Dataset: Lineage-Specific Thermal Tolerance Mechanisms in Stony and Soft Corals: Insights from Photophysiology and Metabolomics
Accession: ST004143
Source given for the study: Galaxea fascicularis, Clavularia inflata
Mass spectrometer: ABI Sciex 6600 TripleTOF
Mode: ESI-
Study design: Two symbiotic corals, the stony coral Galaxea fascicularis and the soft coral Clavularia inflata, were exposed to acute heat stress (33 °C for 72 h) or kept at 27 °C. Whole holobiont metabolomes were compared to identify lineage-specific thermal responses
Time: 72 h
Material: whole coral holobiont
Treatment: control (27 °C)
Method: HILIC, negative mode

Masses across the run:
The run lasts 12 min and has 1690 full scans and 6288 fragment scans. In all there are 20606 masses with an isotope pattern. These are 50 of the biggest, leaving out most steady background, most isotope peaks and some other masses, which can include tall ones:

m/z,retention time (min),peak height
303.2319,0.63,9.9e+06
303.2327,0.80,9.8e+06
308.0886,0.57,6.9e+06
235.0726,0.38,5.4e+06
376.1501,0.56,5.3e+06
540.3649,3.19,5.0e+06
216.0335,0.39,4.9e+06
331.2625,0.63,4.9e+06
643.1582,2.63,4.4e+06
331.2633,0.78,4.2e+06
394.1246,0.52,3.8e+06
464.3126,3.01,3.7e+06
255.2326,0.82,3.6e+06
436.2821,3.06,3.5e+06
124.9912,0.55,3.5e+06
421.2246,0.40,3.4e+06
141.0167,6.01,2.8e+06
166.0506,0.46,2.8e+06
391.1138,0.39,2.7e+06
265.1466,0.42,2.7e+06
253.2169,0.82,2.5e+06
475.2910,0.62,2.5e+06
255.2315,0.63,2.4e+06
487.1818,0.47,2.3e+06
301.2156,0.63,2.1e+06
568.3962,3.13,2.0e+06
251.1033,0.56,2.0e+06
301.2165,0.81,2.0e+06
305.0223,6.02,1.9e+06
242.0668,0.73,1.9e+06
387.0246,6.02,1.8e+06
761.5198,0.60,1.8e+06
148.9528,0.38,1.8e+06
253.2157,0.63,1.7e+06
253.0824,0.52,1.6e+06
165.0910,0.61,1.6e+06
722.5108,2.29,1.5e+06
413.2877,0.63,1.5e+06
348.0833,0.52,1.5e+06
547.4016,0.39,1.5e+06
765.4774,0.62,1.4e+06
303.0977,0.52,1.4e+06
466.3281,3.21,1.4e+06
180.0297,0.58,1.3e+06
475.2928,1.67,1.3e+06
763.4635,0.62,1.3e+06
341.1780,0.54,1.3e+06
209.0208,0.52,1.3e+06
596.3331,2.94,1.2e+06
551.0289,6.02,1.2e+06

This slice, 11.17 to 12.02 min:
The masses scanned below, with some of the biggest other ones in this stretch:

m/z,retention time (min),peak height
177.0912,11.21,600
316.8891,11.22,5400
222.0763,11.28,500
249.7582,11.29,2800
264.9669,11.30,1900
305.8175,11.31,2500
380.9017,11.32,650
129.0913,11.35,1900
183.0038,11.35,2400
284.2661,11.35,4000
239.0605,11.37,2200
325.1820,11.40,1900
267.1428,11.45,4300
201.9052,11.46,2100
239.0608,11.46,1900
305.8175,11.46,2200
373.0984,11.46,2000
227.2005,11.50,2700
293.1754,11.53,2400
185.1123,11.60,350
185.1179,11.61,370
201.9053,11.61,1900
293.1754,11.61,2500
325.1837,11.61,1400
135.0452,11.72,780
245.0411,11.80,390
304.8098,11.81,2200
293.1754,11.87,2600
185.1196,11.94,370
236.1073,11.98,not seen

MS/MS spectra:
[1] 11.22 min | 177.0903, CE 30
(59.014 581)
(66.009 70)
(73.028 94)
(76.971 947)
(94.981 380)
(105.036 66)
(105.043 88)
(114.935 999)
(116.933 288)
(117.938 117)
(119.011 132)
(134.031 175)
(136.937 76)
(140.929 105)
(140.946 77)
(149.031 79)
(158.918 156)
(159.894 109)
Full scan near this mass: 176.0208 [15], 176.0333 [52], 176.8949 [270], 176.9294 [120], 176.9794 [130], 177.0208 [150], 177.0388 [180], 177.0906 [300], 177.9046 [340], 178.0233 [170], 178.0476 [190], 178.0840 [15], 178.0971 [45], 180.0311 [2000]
By mass alone: 73.028 C3H5O2-, 59.014 C2H3O2-. Formula: undetermined. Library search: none. The spectrum may be mixed.

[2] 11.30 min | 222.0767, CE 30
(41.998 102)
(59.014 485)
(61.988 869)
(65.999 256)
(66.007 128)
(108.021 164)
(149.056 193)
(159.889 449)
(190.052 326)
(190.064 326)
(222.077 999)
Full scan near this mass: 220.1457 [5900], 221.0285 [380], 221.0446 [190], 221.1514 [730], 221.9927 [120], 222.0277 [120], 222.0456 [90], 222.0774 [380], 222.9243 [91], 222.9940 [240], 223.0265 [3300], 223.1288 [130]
Precursor loses CH4O to 190.052. Tentative composition C11H12NO4-. Estimated probability 0.52.

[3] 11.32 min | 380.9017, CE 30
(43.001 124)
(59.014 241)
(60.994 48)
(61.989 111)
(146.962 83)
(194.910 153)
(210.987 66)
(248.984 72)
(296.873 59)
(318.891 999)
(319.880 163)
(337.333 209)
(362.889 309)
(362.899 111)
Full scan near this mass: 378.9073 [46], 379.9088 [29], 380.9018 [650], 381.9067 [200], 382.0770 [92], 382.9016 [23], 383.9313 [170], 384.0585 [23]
Reads as inorganic or metal-containing ion. Estimated probability 0.80.

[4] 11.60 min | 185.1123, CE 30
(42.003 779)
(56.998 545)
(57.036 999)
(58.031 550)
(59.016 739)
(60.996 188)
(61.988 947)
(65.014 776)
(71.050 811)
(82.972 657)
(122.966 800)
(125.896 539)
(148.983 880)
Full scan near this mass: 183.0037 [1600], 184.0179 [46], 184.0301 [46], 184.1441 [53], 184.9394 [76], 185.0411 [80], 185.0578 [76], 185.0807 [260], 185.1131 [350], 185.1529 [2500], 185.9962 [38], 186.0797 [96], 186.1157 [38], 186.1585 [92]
Formula: undetermined. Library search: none. The spectrum may be mixed.

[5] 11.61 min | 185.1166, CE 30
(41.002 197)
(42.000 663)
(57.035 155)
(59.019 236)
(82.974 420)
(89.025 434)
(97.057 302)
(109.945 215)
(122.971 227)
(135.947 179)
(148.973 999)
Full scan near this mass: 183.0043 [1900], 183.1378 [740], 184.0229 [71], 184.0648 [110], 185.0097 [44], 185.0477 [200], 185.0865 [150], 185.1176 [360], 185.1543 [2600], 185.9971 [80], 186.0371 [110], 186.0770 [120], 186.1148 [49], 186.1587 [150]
By mass alone: 57.035 C3H5O-, 41.002 C2HO-. Formula: undetermined. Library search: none. The spectrum may be mixed.

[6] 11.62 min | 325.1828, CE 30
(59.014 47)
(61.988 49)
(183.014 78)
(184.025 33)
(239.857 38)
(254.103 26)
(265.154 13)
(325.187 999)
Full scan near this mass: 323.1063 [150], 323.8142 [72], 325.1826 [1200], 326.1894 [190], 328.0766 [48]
Tentative composition C18H29O3S-. This scan alone may not settle the call.

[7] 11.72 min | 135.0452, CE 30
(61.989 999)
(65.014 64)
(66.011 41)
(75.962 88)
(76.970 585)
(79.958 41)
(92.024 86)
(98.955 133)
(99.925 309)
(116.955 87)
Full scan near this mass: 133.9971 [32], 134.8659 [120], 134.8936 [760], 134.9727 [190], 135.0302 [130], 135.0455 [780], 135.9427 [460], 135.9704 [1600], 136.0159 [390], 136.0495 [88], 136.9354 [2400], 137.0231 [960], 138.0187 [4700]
Tentative composition C8H7O2-. Some main peaks are unassigned, so the spectrum may be mixed. The spectrum may be mixed.

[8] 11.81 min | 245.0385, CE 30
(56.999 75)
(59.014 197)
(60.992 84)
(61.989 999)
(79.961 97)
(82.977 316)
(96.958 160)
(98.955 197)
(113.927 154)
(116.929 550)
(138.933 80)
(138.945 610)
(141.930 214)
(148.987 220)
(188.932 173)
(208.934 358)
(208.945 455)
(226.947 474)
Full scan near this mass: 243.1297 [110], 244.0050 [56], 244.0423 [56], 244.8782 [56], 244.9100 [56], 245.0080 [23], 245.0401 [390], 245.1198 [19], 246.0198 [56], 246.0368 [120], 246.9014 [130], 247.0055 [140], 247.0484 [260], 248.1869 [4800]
By mass alone: 59.014 C2H3O2-, 56.999 C2HO2-. Formula: undetermined. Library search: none.

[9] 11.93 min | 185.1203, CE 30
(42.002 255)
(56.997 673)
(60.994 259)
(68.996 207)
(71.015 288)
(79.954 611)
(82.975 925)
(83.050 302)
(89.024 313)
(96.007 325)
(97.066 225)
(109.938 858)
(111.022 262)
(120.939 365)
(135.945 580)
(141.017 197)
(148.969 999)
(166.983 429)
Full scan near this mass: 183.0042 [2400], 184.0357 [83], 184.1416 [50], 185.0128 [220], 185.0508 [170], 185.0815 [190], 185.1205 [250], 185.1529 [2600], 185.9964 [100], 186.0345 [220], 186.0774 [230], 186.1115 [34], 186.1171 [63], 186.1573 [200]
By mass alone: 71.015 C3H3O2-. Formula: undetermined. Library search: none. The spectrum may be mixed.

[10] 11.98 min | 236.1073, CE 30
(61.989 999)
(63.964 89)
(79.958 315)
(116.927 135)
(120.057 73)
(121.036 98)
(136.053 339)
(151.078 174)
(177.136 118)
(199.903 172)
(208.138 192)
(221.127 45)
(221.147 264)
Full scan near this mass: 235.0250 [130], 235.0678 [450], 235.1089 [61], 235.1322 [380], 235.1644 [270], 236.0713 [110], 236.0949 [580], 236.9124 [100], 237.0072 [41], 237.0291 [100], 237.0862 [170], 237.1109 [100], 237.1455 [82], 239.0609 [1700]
Candidate ion formulas, none certain: C8H18N3O3S- 0.13. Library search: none.

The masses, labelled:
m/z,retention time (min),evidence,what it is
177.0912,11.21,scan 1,no label
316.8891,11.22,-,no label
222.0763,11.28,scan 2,tentatively C11H12NO4-
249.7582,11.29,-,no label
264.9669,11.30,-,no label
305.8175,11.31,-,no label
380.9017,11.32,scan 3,probably an inorganic or metal-containing ion
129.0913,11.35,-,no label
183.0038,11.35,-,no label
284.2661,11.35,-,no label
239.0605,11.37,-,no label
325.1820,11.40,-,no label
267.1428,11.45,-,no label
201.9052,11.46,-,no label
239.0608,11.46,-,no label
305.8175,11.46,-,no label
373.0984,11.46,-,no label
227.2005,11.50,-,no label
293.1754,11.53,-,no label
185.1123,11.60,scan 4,no label
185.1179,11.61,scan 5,no label
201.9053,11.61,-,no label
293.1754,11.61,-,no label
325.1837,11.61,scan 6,tentatively C18H29O3S-
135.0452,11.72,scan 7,tentatively C8H7O2- (the spectrum may be mixed)
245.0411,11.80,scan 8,no label
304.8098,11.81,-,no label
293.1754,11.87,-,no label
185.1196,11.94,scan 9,no label
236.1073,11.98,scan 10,no label